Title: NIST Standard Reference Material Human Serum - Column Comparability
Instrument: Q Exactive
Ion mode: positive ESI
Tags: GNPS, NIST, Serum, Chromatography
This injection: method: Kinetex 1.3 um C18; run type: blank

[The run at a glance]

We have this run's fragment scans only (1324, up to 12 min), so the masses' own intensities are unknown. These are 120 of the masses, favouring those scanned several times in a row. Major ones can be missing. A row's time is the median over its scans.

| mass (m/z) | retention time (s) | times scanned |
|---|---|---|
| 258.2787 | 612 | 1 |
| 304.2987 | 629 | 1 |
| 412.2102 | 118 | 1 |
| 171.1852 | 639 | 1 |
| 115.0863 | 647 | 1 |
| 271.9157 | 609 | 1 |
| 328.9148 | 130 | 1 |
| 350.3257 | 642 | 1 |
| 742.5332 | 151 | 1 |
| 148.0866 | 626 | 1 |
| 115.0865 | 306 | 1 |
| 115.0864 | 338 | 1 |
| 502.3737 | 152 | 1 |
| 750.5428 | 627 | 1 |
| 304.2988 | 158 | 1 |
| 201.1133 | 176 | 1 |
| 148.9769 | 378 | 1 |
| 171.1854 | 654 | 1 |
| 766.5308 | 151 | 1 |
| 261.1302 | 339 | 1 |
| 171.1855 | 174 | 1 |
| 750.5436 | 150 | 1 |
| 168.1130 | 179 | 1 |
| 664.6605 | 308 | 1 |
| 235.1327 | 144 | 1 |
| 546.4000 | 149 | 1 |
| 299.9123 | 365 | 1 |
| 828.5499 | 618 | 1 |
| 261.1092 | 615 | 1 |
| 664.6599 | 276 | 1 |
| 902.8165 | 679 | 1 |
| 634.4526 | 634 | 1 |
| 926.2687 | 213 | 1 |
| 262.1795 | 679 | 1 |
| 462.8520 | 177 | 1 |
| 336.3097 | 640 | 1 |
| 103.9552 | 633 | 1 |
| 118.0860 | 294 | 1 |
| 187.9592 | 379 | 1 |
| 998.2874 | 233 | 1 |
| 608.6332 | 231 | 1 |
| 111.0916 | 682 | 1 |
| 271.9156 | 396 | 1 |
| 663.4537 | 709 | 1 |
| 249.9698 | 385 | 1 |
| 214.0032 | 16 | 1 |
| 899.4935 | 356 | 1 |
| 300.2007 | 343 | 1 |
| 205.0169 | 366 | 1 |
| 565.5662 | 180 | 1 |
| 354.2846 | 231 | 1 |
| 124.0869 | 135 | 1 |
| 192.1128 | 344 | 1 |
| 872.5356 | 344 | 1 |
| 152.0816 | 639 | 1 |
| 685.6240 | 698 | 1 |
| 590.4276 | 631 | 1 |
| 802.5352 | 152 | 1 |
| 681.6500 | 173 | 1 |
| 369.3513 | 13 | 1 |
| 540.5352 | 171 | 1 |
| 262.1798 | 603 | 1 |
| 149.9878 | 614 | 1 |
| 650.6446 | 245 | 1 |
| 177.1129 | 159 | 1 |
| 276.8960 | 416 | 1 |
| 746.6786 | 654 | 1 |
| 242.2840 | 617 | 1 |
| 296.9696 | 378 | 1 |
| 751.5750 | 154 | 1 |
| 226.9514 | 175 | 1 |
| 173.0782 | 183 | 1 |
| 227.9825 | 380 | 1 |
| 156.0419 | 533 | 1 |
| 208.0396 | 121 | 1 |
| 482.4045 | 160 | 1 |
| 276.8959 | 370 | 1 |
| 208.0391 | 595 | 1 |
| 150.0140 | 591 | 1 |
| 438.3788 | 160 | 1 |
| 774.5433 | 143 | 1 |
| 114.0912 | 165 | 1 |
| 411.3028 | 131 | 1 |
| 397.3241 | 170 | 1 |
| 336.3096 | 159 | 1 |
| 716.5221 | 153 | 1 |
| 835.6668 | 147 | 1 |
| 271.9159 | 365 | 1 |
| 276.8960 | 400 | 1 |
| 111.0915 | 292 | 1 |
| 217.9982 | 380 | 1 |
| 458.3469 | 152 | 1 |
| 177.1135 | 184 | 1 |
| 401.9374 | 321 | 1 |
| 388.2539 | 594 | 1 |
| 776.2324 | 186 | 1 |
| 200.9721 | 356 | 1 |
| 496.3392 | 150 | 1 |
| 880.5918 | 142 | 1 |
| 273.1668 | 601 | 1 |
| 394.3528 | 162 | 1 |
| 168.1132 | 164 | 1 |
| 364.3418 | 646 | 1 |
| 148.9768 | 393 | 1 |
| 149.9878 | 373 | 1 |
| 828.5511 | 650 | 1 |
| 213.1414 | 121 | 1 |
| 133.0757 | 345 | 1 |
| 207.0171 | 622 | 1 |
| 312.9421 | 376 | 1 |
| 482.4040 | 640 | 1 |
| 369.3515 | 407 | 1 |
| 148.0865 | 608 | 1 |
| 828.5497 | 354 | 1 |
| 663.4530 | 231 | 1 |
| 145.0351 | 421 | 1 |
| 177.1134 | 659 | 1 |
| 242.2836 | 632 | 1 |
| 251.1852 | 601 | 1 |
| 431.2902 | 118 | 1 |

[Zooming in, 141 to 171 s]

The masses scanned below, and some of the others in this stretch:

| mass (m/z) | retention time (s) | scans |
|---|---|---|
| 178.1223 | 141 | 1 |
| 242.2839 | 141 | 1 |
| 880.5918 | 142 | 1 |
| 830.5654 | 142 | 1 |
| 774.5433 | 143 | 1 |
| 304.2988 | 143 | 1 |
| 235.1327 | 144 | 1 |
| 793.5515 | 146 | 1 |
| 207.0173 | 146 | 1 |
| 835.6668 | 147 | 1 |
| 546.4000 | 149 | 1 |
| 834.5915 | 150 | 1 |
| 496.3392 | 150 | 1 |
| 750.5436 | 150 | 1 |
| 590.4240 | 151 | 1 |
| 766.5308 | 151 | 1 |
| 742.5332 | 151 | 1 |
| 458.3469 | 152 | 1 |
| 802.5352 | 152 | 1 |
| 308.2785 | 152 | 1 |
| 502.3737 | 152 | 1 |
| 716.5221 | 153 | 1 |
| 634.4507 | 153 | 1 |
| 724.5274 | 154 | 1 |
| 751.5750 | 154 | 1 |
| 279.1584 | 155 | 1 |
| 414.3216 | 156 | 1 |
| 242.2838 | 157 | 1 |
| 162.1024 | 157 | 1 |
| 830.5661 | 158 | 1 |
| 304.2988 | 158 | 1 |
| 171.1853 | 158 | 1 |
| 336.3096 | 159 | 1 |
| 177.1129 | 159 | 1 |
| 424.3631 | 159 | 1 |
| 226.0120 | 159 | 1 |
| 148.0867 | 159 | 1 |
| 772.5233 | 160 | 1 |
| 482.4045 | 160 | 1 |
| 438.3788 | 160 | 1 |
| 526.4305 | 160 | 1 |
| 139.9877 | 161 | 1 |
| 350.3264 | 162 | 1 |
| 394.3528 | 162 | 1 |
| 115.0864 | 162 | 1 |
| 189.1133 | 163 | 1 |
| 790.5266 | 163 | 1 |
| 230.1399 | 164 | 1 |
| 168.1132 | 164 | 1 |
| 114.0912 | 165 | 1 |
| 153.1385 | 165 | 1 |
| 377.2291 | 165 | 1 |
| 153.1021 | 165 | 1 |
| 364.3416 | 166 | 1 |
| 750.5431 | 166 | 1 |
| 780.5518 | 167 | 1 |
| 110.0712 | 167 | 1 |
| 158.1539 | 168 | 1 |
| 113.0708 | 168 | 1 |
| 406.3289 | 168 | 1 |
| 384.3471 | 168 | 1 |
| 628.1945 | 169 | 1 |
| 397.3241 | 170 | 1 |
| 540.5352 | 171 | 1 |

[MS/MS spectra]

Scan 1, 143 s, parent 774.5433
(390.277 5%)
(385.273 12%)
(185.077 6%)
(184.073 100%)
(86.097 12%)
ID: Ion formula C45H77NO7P+; adduct and structure open. Estimated probability 0.98.
Annotated peaks: 86.097 C5H12N+; 184.073 C5H15NO4P+

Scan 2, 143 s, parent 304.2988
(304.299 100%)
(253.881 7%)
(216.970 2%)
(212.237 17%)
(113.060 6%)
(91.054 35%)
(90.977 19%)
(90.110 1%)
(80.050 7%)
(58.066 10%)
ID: Benzododecinium, CCCCCCCCCCCC[N+](C)(C)Cc1ccccc1 or a close isomer (C21H38N, [M]+). Estimated probability 0.97.
Candidates for C21H38N [M]+, with the chance of each: Benzododecinium, CCCCCCCCCCCC[N+](C)(C)Cc1ccccc1 0.49; other 0.51
Annotated peaks: 58.066 C3H8N+; 80.050 C5H6N+; 91.054 C7H7+; 212.237 C14H30N+; 304.299 C21H38N+ (precursor)

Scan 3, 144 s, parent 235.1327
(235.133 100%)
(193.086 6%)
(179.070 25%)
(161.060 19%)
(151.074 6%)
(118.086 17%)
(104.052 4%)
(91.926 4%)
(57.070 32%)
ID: Ion formula C14H19O3+; adduct and structure open. Estimated probability 1.00.
Annotated peaks: 57.070 C4H9+; 161.060 C10H9O2+; 179.070 C10H11O3+; 193.086 C11H13O3+; 235.133 C14H19O3+ (precursor)

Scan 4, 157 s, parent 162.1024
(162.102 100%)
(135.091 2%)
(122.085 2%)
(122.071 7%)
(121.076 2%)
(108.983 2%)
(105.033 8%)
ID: Ion formula C9H12N3+; adduct and structure open. A better scan would help confirm this. Estimated probability 0.98.
Annotated peaks: 121.076 C7H9N2+; 122.071 C6H8N3+; 122.085 C7H10N2+•; 135.091 C8H11N2+; 162.102 C9H12N3+ (precursor)

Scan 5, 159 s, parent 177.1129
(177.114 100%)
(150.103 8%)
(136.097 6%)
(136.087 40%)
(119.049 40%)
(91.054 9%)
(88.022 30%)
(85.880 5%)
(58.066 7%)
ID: Ion formula probably C9H13N4+. A better scan would help confirm this.

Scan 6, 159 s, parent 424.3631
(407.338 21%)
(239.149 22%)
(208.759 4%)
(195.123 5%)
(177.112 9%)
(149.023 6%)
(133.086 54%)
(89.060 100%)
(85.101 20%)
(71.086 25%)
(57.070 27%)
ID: Laureth-5, CCCCCCCCCCCCOCCOCCOCCOCCOCCO or a close isomer (C22H46O6, [M+NH4]+). Estimated probability 0.93.
Candidates for C22H46O6 [M+NH4]+, with the chance of each: Laureth-5, CCCCCCCCCCCCOCCOCCOCCOCCOCCO 0.49; CCCCCC(C)CCCCCOCCOCCOCCOCCOCCO 0.07; CCCCCCCCC(C)CCOCCOCCOCCOCCOCCO 0.06; CCCCCCC(C)CCCCOCCOCCOCCOCCOCCO 0.03; other 0.35
Annotated peaks: 57.070 C4H9+; 71.086 C5H11+; 85.101 C6H13+; 195.123 C8H19O5+; 239.149 C10H23O6+; 407.338 C22H47O6+

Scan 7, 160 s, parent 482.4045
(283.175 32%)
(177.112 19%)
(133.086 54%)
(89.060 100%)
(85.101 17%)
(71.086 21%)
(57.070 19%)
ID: Likely formula C25H52O7 ([M+NH4]+, ion C25H56NO7+). Estimated probability 0.90.
Candidates for C25H52O7 [M+NH4]+, with the chance of each: CCCCCCCCCCCCCOCCOCCOCCOCCOCCOCCO 0.28; CCCCCCCCCCCC(C)OCCOCCOCCOCCOCCOCCO (in silico) 0.06; other 0.66
Annotated peaks: 57.070 C4H9+; 71.086 C5H11+; 85.101 C6H13+; 283.175 C12H27O7+

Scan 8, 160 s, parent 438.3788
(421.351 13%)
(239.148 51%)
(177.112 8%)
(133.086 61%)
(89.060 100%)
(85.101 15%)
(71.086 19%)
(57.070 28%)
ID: Likely formula C23H48O6 ([M+NH4]+, ion C23H52NO6+). Estimated probability 0.88. Likely class: Organooxygen compounds.
Candidates for C23H48O6 [M+NH4]+, with the chance of each: 2-[2-[2-[2-(2-tridecoxyethoxy)ethoxy]ethoxy]ethoxy]ethanol, CCCCCCCCCCCCCOCCOCCOCCOCCOCCO 0.13; CCCCCCCCCCCC(C)OCCOCCOCCOCCOCCO (in silico) 0.08; CCCCCCCC(CCCCC)OCCOCCOCCOCCOCCO 0.03; other 0.76
Annotated peaks: 57.070 C4H9+; 71.086 C5H11+; 85.101 C6H13+; 239.148 C10H23O6+; 421.351 C23H49O6+

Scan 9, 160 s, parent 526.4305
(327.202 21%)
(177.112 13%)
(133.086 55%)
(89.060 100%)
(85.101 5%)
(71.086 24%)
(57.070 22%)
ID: Tentatively CCCCCCCCCCCCCOCCOCCOCCOCCOCCOCCOCCO or a related isomer (C27H56O8, [M+NH4]+). Estimated probability 0.53. Likely class: Organooxygen compounds.
Candidates for C27H56O8 [M+NH4]+, with the chance of each: CCCCCCCCCCCCCOCCOCCOCCOCCOCCOCCOCCO 0.44; CC(C)CCCCCCCCCCOCCOCCOCCOCCOCCOCCOCCO 0.04; other 0.52
Annotated peaks: 57.070 C4H9+; 71.086 C5H11+; 85.101 C6H13+; 327.202 C14H31O8+

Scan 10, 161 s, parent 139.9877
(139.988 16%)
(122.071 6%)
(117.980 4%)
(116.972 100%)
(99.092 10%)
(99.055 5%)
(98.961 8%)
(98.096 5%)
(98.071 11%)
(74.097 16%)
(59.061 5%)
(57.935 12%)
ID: Reads as nickel adduct ion (NiC4H6N2+). Estimated probability 0.60.

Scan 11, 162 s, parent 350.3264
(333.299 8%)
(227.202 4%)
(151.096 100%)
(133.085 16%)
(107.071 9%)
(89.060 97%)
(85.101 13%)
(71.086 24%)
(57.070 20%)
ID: Tentatively 2-[2-(2-tridecoxyethoxy)ethoxy]ethanol, CCCCCCCCCCCCCOCCOCCOCCO or a related isomer (C19H40O4, [M+NH4]+). Estimated probability 0.52.
Candidates for C19H40O4 [M+NH4]+, with the chance of each: 2-[2-(2-tridecoxyethoxy)ethoxy]ethanol, CCCCCCCCCCCCCOCCOCCOCCO 0.35; 2-[2-[2-(11-methyldodecoxy)ethoxy]ethoxy]ethanol, CC(C)CCCCCCCCCCOCCOCCOCCO 0.07; other 0.58
Annotated peaks: 57.070 C4H9+; 71.086 C5H11+; 85.101 C6H13+; 107.071 C4H11O3+; 151.096 C6H15O4+; 333.299 C19H41O4+

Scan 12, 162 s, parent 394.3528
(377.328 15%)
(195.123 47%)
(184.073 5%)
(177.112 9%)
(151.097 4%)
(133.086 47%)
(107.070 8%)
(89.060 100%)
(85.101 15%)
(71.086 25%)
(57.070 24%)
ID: Likely formula C21H44O5 ([M+NH4]+, ion C21H48NO5+). Estimated probability 0.99. Likely class: Organooxygen compounds.
Annotated peaks: 57.070 C4H9+; 71.086 C5H11+; 85.101 C6H13+; 107.070 C4H11O3+; 151.097 C6H15O4+; 195.123 C8H19O5+; 377.328 C21H45O5+

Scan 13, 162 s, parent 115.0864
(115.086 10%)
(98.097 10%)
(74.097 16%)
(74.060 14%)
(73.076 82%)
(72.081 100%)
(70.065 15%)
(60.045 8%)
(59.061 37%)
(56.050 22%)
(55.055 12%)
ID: Likely formula C5H10N2O ([M+H]+, ion C5H11N2O+). Estimated probability 0.91.
Annotated peaks: 55.055 C4H7+; 56.050 C3H6N+; 59.061 C2H7N2+; 60.045 C2H6NO+; 70.065 C4H8N+; 72.081 C4H10N+; 73.076 C3H9N2+; 74.060 C3H8NO+; 115.086 C5H11N2O+ (precursor)

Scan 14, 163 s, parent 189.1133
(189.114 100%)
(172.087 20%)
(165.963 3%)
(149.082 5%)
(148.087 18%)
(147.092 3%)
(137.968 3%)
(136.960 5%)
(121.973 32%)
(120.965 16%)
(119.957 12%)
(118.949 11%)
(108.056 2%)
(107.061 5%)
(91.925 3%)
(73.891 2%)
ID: Reads as inorganic or metal-containing ion. Estimated probability 0.80.

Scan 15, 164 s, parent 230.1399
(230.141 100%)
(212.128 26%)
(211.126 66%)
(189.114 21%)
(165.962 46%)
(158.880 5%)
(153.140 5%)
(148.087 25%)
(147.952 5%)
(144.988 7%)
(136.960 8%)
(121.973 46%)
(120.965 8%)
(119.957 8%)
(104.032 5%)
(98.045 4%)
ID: Ion formula probably C12H16N5+. The call may need more than this one scan.

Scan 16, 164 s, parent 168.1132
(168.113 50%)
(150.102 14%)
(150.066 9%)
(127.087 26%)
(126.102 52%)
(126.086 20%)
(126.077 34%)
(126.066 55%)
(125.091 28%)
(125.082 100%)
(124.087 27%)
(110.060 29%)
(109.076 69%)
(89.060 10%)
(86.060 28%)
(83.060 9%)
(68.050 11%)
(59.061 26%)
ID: Ion formula C8H14N3O+; adduct and structure open. Estimated probability 0.96.
Annotated peaks: 59.061 C2H7N2+; 68.050 C4H6N+; 83.060 C4H7N2+; 86.060 C4H8NO+; 109.076 C6H9N2+; 110.060 C6H8NO+; 124.087 C6H10N3+; 126.066 C5H8N3O+; 126.102 C6H12N3+; 127.087 C6H11N2O+; 150.102 C8H12N3+; 168.113 C8H14N3O+ (precursor)

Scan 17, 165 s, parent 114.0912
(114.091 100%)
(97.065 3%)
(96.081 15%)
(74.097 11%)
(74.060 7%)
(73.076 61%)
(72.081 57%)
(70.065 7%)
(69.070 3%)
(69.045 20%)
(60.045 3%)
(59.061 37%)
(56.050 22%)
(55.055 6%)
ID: Likely formula C6H11NO ([M+H]+, ion C6H12NO+). Estimated probability 0.78.
Candidates for C6H11NO [M+H]+, with the chance of each: Caprolactam, OC1=NCCCCC1 0.31; 3-iminohexan-2-one, CCCC(=N)C(C)=O 0.06; other 0.63
Annotated peaks: 55.055 C4H7+; 56.050 C3H6N+; 60.045 C2H6NO+; 69.070 C5H9+; 70.065 C4H8N+; 72.081 C4H10N+; 74.060 C3H8NO+; 96.081 C6H10N+; 97.065 C6H9O+; 114.091 C6H12NO+ (precursor)

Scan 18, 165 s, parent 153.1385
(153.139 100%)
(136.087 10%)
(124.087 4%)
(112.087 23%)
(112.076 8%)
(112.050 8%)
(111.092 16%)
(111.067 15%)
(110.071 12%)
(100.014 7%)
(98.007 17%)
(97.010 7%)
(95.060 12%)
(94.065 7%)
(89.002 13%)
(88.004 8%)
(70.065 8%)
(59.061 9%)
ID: Ion formula probably C9H17N2+. Another ion of the same compound would help confirm this.

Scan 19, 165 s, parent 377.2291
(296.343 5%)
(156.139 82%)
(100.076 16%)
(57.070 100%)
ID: Ranked ion formulas (unconfirmed): C17H33N2O7+, score 0.08.

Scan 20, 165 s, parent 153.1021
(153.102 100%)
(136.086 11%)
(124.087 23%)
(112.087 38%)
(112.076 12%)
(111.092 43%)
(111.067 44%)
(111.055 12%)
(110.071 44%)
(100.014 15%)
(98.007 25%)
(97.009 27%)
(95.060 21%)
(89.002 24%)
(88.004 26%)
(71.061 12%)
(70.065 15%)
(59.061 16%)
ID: Ion formula probably C8H13N2O+. The call may need more than this one scan.

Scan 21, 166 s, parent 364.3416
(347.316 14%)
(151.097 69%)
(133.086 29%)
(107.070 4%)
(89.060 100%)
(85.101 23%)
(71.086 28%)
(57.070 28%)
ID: Likely formula C20H42O4 ([M+NH4]+, ion C20H46NO4+). Estimated probability 0.95. Likely class: Organooxygen compounds.
Candidates for C20H42O4 [M+NH4]+, with the chance of each: 2-[2-(2-tetradecoxyethoxy)ethoxy]ethanol, CCCCCCCCCCCCCCOCCOCCOCCO 0.53; other 0.47
Annotated peaks: 57.070 C4H9+; 71.086 C5H11+; 85.101 C6H13+; 107.070 C4H11O3+; 151.097 C6H15O4+; 347.316 C20H43O4+

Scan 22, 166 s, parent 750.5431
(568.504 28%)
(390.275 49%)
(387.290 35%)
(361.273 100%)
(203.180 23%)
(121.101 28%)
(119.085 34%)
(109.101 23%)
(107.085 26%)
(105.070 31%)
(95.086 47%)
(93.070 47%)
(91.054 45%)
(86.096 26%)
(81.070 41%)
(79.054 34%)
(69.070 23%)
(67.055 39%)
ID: Ion formula C43H77NO7P+; adduct and structure open. Estimated probability 1.00. Likely class: Glycerophospholipids.
Annotated peaks: 67.055 C5H7+; 69.070 C5H9+; 79.054 C6H7+; 81.070 C6H9+; 86.096 C5H12N+; 91.054 C7H7+; 93.070 C7H9+; 95.086 C7H11+; 105.070 C8H9+; 107.085 C8H11+; 109.101 C8H13+; 119.085 C9H11+; 121.101 C9H13+; 203.180 C15H23+; 361.273 C23H37O3+; 387.290 C25H39O3+; 390.275 C20H41NO4P+

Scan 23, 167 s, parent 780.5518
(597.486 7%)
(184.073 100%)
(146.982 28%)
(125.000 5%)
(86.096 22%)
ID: Likely the lipid PC 36:5 (C44H78NO8P, [M+H]+). Estimated probability 0.82.
Annotated peaks: 86.096 C5H12N+; 125.000 C2H6O4P+; 184.073 C5H15NO4P+

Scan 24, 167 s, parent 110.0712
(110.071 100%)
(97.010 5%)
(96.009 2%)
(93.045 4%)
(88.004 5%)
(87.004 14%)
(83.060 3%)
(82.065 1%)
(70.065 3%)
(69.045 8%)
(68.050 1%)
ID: Ion formula probably C5H8N3+. The call may need more than this one scan.

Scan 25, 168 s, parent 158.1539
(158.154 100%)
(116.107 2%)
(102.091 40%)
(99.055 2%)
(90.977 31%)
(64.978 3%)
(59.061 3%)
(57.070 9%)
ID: Likely formula C9H19NO ([M+H]+, ion C9H20NO+). Estimated probability 0.77.
Annotated peaks: 57.070 C4H9+; 102.091 C5H12NO+; 116.107 C6H14NO+; 158.154 C9H20NO+ (precursor)

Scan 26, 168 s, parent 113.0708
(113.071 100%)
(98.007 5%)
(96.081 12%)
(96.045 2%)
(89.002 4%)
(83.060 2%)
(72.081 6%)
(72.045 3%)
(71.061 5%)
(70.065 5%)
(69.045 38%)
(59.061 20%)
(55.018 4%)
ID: Likely formula C5H8N2O ([M+H]+, ion C5H9N2O+). Estimated probability 0.86.
Annotated peaks: 55.018 C3H3O+; 59.061 C2H7N2+; 69.045 C3H5N2+; 70.065 C4H8N+; 71.061 C3H7N2+; 72.045 C3H6NO+; 83.060 C4H7N2+; 96.045 C5H6NO+; 113.071 C5H9N2O+ (precursor)

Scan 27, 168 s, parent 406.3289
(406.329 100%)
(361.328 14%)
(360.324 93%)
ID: Likely formula C23H45NO3 ([M+Na]+, ion C23H45NNaO3+). Another ion of the same compound would help confirm this. Estimated probability 0.80.
Annotated peaks: 360.324 C22H43NNaO+; 406.329 C23H45NNaO3+ (precursor)

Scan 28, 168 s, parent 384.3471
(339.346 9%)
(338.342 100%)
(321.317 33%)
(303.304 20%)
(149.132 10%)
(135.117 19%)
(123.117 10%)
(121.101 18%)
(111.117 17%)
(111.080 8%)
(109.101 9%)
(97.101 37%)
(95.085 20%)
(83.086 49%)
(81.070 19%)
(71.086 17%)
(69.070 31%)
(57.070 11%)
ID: Comes out with scan 27, and the two masses fit one molecule, C23H45NO3, as [M+Na]+ there and [M+H]+ here. The ion is then C23H46NO3+.
Candidates for C23H45NO3 [M+H]+, with the chance of each: 23-amino-23-oxotricosanoic acid, NC(=O)CCCCCCCCCCCCCCCCCCCCCC(=O)O 0.14; other 0.86
Annotated peaks: 57.070 C4H9+; 69.070 C5H9+; 71.086 C5H11+; 81.070 C6H9+; 83.086 C6H11+; 95.085 C7H11+; 97.101 C7H13+; 109.101 C8H13+; 111.080 C7H11O+; 111.117 C8H15+; 121.101 C9H13+; 123.117 C9H15+; 135.117 C10H15+; 149.132 C11H17+; 303.304 C22H39+; 338.342 C22H44NO+

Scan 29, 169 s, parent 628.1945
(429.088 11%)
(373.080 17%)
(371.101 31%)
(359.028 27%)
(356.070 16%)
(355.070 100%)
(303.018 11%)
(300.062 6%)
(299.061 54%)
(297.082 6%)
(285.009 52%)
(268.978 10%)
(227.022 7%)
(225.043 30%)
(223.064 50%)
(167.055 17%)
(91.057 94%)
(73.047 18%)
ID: Reads as siloxane background ion. Estimated probability 0.95.

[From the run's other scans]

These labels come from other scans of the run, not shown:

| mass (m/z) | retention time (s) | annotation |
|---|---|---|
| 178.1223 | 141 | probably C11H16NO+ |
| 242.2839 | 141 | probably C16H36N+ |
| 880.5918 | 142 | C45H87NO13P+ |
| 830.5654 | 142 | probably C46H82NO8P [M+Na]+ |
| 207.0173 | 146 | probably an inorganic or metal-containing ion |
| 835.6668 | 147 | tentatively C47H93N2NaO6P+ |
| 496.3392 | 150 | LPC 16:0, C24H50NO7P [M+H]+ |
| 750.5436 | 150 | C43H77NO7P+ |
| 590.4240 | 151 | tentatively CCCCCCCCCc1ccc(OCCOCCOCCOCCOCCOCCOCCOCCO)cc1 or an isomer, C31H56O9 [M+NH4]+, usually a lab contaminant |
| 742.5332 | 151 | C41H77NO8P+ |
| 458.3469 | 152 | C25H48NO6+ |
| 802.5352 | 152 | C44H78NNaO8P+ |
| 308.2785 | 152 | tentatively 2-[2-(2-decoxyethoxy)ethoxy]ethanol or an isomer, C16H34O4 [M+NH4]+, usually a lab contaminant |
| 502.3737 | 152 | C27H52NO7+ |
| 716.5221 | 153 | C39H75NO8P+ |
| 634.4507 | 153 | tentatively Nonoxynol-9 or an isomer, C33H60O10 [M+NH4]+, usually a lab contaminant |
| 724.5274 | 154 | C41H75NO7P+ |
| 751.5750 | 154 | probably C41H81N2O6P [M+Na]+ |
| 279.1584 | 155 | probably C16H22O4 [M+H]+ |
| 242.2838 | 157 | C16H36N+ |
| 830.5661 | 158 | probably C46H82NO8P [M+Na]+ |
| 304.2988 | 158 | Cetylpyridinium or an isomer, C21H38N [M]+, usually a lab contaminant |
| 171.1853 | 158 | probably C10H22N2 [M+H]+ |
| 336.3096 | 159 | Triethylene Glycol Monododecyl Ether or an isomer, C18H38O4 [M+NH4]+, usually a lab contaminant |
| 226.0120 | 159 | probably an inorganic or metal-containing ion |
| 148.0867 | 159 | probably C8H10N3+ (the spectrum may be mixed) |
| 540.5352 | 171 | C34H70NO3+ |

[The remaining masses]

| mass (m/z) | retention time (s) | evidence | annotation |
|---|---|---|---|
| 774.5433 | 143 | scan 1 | C45H77NO7P+ |
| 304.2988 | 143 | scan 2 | Benzododecinium or an isomer, C21H38N [M]+, usually a lab contaminant |
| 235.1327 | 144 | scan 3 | C14H19O3+ |
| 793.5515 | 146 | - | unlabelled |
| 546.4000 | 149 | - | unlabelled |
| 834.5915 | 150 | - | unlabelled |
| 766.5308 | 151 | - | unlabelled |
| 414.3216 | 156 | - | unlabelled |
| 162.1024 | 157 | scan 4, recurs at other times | probably C9H12N3+ (perhaps background, or a peak's tail) |
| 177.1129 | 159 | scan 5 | tentatively C9H13N4+ |
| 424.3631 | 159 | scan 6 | Laureth-5 or an isomer, C22H46O6 [M+NH4]+, usually a lab contaminant |
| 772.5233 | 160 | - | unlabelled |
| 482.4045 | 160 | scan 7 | probably C25H52O7 [M+NH4]+, in a PEG-type series, so probably a contaminant |
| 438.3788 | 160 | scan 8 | probably C23H48O6 [M+NH4]+, in a PEG-type series, so probably a contaminant |
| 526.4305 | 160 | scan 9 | tentatively CCCCCCCCCCCCCOCCOCCOCCOCCOCCOCCOCCO or an isomer, C27H56O8 [M+NH4]+, usually a lab contaminant |
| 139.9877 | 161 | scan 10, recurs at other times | probably a nickel adduct ion (perhaps background, or a peak's tail) |
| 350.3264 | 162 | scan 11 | tentatively 2-[2-(2-tridecoxyethoxy)ethoxy]ethanol or an isomer, C19H40O4 [M+NH4]+, usually a lab contaminant |
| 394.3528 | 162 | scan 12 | probably C21H44O5 [M+NH4]+, in a PEG-type series, so probably a contaminant |
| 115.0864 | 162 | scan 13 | probably C5H10N2O [M+H]+ |
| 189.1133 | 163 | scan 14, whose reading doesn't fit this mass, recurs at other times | unlabelled (perhaps background, or a peak's tail) |
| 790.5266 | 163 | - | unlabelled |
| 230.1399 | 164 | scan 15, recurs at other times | tentatively C12H16N5+ (perhaps background, or a peak's tail) |
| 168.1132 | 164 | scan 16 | C8H14N3O+ |
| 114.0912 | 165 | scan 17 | probably C6H11NO [M+H]+ |
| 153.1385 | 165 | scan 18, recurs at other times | tentatively C9H17N2+ (perhaps background, or a peak's tail) |
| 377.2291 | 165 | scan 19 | unlabelled |
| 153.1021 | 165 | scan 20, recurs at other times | tentatively C8H13N2O+ (perhaps background, or a peak's tail) |
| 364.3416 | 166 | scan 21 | probably C20H42O4 [M+NH4]+ |
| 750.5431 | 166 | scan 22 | C43H77NO7P+ |
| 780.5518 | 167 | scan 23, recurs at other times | likely PC 36:5, C44H78NO8P [M+H]+ (perhaps background, or a peak's tail) |
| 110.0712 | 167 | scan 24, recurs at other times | tentatively C5H8N3+ (perhaps background, or a peak's tail) |
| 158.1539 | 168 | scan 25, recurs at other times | probably C9H19NO [M+H]+ (perhaps background, or a peak's tail) |
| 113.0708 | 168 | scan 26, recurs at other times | probably C5H8N2O [M+H]+ (perhaps background, or a peak's tail) |
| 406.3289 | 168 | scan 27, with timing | probably [M+Na]+ of the molecule that gives 384.3471 (C23H45NO3) |
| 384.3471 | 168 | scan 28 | probably C23H45NO3 [M+H]+ |
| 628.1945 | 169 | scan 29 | probably a siloxane background ion |
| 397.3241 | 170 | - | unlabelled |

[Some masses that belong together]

- At 168 s, 2 masses probably come from one molecule, C23H45NO3: 384.3471 [M+H]+ and 406.3289 [M+Na]+.